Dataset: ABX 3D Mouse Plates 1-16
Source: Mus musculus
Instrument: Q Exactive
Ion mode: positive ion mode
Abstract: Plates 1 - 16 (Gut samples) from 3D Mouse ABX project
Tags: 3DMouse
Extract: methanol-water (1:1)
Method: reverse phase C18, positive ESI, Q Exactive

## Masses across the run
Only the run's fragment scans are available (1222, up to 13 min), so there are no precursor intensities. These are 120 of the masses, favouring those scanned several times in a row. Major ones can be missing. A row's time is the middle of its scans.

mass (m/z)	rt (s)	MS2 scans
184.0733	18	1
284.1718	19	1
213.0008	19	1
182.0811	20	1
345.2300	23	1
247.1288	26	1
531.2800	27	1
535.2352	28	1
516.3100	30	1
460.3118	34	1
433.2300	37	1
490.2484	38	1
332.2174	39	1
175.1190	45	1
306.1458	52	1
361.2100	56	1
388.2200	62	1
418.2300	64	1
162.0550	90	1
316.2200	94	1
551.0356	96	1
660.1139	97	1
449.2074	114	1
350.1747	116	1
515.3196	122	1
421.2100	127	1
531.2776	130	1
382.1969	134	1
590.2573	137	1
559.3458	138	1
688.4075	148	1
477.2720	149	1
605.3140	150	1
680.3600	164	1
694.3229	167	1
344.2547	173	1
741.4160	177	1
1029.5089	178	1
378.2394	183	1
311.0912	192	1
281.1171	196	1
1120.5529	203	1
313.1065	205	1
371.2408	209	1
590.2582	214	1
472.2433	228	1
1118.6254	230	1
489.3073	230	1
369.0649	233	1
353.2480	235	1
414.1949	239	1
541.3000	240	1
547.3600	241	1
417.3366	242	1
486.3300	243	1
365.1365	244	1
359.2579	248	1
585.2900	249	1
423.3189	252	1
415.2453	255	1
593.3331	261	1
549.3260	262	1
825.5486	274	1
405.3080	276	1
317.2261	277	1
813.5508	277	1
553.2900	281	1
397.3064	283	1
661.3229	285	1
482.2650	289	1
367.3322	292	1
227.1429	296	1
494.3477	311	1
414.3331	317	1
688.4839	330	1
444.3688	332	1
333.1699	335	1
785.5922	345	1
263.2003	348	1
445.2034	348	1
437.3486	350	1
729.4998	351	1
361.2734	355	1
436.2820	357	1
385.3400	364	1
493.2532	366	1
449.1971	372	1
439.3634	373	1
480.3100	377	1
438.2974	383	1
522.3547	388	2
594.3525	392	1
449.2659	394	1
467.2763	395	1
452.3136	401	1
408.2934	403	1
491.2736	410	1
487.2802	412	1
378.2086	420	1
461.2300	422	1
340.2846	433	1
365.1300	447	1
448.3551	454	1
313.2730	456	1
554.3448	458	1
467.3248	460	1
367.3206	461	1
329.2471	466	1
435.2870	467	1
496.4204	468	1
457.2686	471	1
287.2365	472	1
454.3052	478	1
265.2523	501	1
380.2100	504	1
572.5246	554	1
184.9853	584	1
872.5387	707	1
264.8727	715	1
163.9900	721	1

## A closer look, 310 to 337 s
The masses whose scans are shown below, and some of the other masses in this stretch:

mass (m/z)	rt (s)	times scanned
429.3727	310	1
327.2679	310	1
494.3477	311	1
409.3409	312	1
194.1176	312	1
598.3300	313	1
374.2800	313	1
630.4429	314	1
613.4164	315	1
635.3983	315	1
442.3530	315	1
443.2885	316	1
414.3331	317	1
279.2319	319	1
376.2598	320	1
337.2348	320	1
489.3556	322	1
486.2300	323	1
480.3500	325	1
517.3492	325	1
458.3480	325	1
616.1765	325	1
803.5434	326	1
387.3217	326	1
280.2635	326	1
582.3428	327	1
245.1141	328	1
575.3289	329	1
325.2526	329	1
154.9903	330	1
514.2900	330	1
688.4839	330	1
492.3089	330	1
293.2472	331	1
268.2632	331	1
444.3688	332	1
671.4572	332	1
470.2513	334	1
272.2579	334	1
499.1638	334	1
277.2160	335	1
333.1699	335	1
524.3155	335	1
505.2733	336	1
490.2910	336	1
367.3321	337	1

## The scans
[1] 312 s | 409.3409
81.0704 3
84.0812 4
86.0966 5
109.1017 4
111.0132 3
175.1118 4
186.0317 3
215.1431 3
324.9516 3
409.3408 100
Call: Likely formula C22H46N2O3 ([M+Na]+, ion C22H46N2NaO3+). Another ion of the same compound would help confirm this. Confidence 0.89.

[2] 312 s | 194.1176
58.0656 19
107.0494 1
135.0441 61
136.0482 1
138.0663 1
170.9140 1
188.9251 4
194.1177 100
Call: Losses from the precursor: C3H9N to 135.0441. Tentatively (4-carboxyphenyl)methyl-trimethylazanium, C[N+](C)(C)Cc1ccc(C(=O)O)cc1 (C11H16NO2, [M]+). Confidence 0.57.
Structure candidates for C11H16NO2 [M]+, most likely first: 0.57 (4-carboxyphenyl)methyl-trimethylazanium, C[N+](C)(C)Cc1ccc(C(=O)O)cc1; 0.06 (3-carboxyphenyl)methyl-trimethylazanium, C[N+](C)(C)Cc1cccc(C(=O)O)c1; 0.37 none of these

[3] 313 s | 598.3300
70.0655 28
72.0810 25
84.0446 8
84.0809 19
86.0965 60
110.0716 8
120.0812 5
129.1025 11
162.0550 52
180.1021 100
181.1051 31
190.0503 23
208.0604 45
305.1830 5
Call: Small ions: 129.1025 C6H13N2O+, 86.0965 C5H12N+, 84.0809 C5H10N+, 72.0810 C4H10N+, 70.0655 C4H8N+.

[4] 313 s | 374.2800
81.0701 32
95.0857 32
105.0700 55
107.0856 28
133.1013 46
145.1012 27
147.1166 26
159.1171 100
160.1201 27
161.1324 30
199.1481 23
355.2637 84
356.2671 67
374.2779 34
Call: Small ions: 159.1171 C12H15+, 133.1013 C10H13+, 105.0700 C8H9+, 95.0857 C7H11+, 81.0701 C6H9+.

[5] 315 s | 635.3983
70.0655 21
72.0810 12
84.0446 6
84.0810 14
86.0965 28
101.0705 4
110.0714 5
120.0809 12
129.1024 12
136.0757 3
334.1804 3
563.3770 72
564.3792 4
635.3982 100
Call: Small ions: 129.1024 C6H13N2O+, 86.0965 C5H12N+, 84.0810 C5H10N+, 72.0810 C4H10N+, 70.0655 C4H8N+.

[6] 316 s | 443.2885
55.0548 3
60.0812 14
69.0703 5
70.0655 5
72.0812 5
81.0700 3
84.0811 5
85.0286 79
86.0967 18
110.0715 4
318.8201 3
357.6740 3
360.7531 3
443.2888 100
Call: Ion formula probably C26H39N2O4+. A better scan would help confirm this. Confidence 0.87.

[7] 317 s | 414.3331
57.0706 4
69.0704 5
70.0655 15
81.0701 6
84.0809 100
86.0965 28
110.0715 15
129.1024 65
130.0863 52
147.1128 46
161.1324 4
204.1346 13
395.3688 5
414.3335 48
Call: Likely formula C22H43N3O4 ([M+H]+, ion C22H44N3O4+). Confidence 0.94. Likely class: Carboxylic acids and derivatives.
Structure candidates for C22H43N3O4 [M+H]+, most likely first: 0.22 CCCCCCCCCCCCCC(=O)NCC(=O)NC(CCCCN)C(=O)O (in silico); 0.78 none of these

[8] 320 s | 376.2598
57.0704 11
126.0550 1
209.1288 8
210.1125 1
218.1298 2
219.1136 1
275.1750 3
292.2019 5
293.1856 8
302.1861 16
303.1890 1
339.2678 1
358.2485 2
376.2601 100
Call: Losses from the precursor: H2O to 358.2485. Likely CC(C)(C)C(=O)Nc1cc(NC(=O)C(C)(C)C)cc(NC(=O)C(C)(C)C)c1 (C21H33N3O3, [M+H]+). Confidence 0.76. Likely class: Benzene and substituted derivatives.
Structure candidates for C21H33N3O3 [M+H]+, most likely first: 0.76 CC(C)(C)C(=O)Nc1cc(NC(=O)C(C)(C)C)cc(NC(=O)C(C)(C)C)c1; 0.24 none of these

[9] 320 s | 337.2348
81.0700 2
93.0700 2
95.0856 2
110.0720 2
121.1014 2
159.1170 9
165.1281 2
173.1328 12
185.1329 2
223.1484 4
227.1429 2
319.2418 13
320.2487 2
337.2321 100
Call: Small ions: 121.1014 C9H13+, 95.0856 C7H11+, 93.0700 C7H9+, 81.0700 C6H9+.

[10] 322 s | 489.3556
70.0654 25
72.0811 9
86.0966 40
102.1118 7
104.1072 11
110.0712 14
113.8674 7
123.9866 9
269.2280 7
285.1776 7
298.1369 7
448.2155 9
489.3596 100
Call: Small ions: 110.0712 C5H8N3+, 104.1072 C5H14NO+, 86.0966 C5H12N+, 72.0811 C4H10N+, 70.0654 C4H8N+.

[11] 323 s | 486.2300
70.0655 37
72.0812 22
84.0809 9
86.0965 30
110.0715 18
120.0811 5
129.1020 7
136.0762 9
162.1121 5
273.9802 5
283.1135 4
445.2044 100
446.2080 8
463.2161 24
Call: Small ions: 136.0762 C8H10NO+, 86.0965 C5H12N+, 84.0809 C5H10N+, 72.0812 C4H10N+, 70.0655 C4H8N+. Candidate ion formulas, none certain: C18H36N3O12+ 0.16.

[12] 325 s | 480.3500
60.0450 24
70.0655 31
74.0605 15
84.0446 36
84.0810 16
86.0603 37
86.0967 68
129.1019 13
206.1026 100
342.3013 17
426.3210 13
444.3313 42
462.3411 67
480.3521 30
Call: Losses from the precursor: H2O to 462.3411. Likely formula C24H49NO8 ([M+H]+, ion C24H50NO8+). Confidence 0.84.

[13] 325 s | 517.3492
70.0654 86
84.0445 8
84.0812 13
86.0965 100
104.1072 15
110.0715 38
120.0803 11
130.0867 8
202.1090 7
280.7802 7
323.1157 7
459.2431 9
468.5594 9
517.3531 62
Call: Small ions: 110.0715 C5H8N3+, 104.1072 C5H14NO+, 86.0965 C5H12N+, 84.0812 C5H10N+, 70.0654 C4H8N+.

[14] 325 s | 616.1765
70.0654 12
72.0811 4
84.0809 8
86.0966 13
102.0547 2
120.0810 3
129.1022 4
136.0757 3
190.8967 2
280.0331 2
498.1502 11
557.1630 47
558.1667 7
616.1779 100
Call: Small ions: 129.1022 C6H13N2O+, 86.0966 C5H12N+, 84.0809 C5H10N+, 72.0811 C4H10N+, 70.0654 C4H8N+. Candidate ion formulas, none certain: C28H30N3O13+ 0.28.

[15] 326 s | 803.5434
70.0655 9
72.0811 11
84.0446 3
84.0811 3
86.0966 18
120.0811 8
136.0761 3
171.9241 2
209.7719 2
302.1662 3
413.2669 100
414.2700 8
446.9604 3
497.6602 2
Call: Small ions: 120.0811 C8H10N+, 86.0966 C5H12N+, 72.0811 C4H10N+, 70.0655 C4H8N+.

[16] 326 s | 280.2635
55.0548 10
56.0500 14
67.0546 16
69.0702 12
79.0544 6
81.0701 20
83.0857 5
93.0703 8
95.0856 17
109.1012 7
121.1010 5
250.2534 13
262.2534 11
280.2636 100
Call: Losses from the precursor: H2O to 262.2534, CH2O to 250.2534. A weak lead: SPB 18:2;O2, C18H35NO2, [M+H-H2O]+. Confidence 0.67.

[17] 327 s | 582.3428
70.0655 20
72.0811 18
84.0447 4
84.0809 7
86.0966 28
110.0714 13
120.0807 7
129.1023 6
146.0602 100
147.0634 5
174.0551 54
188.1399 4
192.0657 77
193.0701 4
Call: Ion formula probably C34H48NO7+. Confidence 0.51.

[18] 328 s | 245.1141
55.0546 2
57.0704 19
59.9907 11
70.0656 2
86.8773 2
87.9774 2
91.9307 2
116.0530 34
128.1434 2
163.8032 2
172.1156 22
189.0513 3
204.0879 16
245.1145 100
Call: Ion formula probably C11H21N2S2+. Confidence 0.84.

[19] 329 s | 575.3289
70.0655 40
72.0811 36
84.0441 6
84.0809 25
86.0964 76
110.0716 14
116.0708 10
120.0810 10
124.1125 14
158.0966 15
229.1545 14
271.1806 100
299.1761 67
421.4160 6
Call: Small ions: 158.0966 C11H12N+, 86.0964 C5H12N+, 84.0809 C5H10N+, 72.0811 C4H10N+, 70.0655 C4H8N+. Candidate ion formulas, none certain: C29H48N2NaO8+ 0.24.

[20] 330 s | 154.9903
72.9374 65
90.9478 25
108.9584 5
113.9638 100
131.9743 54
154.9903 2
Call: Likely inorganic or metal-containing ion. Confidence 0.80.

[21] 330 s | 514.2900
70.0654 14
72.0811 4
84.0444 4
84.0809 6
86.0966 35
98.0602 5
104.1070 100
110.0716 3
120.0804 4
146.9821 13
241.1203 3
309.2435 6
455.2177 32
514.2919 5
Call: Lipid LPC 16:2 (C24H46NO7P, [M+Na]+); chains and positions are not fixed. Confidence 0.96.

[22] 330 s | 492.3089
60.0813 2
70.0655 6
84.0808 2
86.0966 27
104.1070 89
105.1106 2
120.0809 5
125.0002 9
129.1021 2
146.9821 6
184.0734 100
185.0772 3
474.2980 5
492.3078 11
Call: Elutes with scan 21, and the two masses fit one molecule, C24H46NO7P, as [M+Na]+ there and [M+H]+ here. A weak lead: LPC 16:2, C24H46NO7P, [M+H]+. Confidence 0.66.

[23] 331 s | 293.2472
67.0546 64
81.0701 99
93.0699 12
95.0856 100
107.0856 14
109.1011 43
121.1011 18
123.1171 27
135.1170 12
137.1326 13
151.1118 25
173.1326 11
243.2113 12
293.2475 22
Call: A weak lead: FA 18:3 methyl ester, C19H32O2, [M+H]+. Confidence 0.58.

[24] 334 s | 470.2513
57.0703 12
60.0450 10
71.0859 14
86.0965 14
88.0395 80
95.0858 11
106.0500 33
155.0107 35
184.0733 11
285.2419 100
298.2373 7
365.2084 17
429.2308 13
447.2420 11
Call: A weak lead: LPS 14:0, C20H40NO9P, [M+H]+. Confidence 0.58.

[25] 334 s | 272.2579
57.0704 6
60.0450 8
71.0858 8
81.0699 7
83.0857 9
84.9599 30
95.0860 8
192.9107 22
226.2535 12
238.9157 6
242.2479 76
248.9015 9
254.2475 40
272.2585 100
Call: Ion formula C16H34NO2+; adduct and structure open. Confidence 1.00.

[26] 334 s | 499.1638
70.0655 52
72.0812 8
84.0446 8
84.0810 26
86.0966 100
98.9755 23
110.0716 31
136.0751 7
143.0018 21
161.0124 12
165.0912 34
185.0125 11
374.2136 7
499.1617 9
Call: Small ions: 86.0966 C5H12N+, 84.0810 C5H10N+, 84.0446 C4H6NO+, 72.0812 C4H10N+, 70.0655 C4H8N+.

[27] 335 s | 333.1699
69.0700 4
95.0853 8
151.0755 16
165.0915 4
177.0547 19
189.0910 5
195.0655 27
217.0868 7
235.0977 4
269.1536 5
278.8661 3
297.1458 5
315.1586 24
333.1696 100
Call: Ion formula C19H25O5+; adduct and structure open. Confidence 0.99.

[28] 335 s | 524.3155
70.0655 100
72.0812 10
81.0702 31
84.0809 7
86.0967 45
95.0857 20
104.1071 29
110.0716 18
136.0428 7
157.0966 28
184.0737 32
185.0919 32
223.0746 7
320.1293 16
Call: Small ions: 104.1071 C5H14NO+, 95.0857 C7H11+, 86.0967 C5H12N+, 81.0702 C6H9+, 70.0655 C4H8N+. Candidate ion formulas, none certain: C27H46N3O5S+ 0.35.

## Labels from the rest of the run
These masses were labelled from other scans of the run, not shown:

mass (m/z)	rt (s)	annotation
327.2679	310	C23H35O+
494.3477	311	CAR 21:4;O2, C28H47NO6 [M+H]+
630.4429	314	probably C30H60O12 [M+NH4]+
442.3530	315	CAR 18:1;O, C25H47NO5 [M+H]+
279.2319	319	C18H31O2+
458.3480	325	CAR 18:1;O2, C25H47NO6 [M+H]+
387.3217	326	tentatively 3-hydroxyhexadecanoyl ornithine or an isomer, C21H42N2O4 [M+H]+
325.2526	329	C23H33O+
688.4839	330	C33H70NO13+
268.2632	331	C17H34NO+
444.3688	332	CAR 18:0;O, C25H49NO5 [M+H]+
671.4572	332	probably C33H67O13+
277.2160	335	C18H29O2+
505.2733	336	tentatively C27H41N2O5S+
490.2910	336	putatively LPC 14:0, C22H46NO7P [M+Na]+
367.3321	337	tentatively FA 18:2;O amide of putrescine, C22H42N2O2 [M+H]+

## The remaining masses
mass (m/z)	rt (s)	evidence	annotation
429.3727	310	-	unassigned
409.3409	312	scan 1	probably C22H46N2O3 [M+Na]+
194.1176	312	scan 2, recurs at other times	tentatively (4-carboxyphenyl)methyl-trimethylazanium, C11H16NO2 [M]+, usually a lab contaminant (perhaps background, or a peak's tail)
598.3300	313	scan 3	unassigned
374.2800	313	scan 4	unassigned
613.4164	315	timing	probably [M+H]+ of the molecule that gives 630.4429 (C30H60O12)
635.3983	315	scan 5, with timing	probably [M+Na]+ of the molecule that gives 630.4429 (C30H60O12)
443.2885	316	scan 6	tentatively C26H39N2O4+
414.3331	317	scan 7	probably C22H43N3O4 [M+H]+
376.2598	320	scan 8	likely CC(C)(C)C(=O)Nc1cc(NC(=O)C(C)(C)C)cc(NC(=O)C(C)(C)C)c1, C21H33N3O3 [M+H]+, usually a lab contaminant
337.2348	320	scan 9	unassigned
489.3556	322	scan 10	unassigned
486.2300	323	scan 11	unassigned
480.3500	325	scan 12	probably C24H49NO8 [M+H]+
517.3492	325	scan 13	unassigned
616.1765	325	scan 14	unassigned
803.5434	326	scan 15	unassigned
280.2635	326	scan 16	tentatively SPB 18:2;O2, C18H35NO2 [M+H-H2O]+
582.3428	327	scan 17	tentatively C34H48NO7+
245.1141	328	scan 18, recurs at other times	tentatively C11H21N2S2+ (perhaps background, or a peak's tail)
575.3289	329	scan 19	unassigned
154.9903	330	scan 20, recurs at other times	probably an inorganic or metal-containing ion (perhaps background, or a peak's tail)
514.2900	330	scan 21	LPC 16:2, C24H46NO7P [M+Na]+
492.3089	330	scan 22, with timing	probably [M+H]+ of the molecule that gives 514.2900 (LPC 16:2)
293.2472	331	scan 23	tentatively FA 18:3 methyl ester, C19H32O2 [M+H]+
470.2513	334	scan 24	tentatively LPS 14:0, C20H40NO9P [M+H]+
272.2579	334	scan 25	C16H34NO2+
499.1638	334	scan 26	unassigned
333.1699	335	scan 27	C19H25O5+
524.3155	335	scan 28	unassigned

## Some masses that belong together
- At 314 s, 3 masses probably come from one molecule, C30H60O12: 630.4429 [M+NH4]+, 613.4164 [M+H]+ and 635.3983 [M+Na]+.
- At 330 s, 2 masses probably come from one molecule, LPC 16:2 (C24H46NO7P): 514.2900 [M+Na]+ and 492.3089 [M+H]+.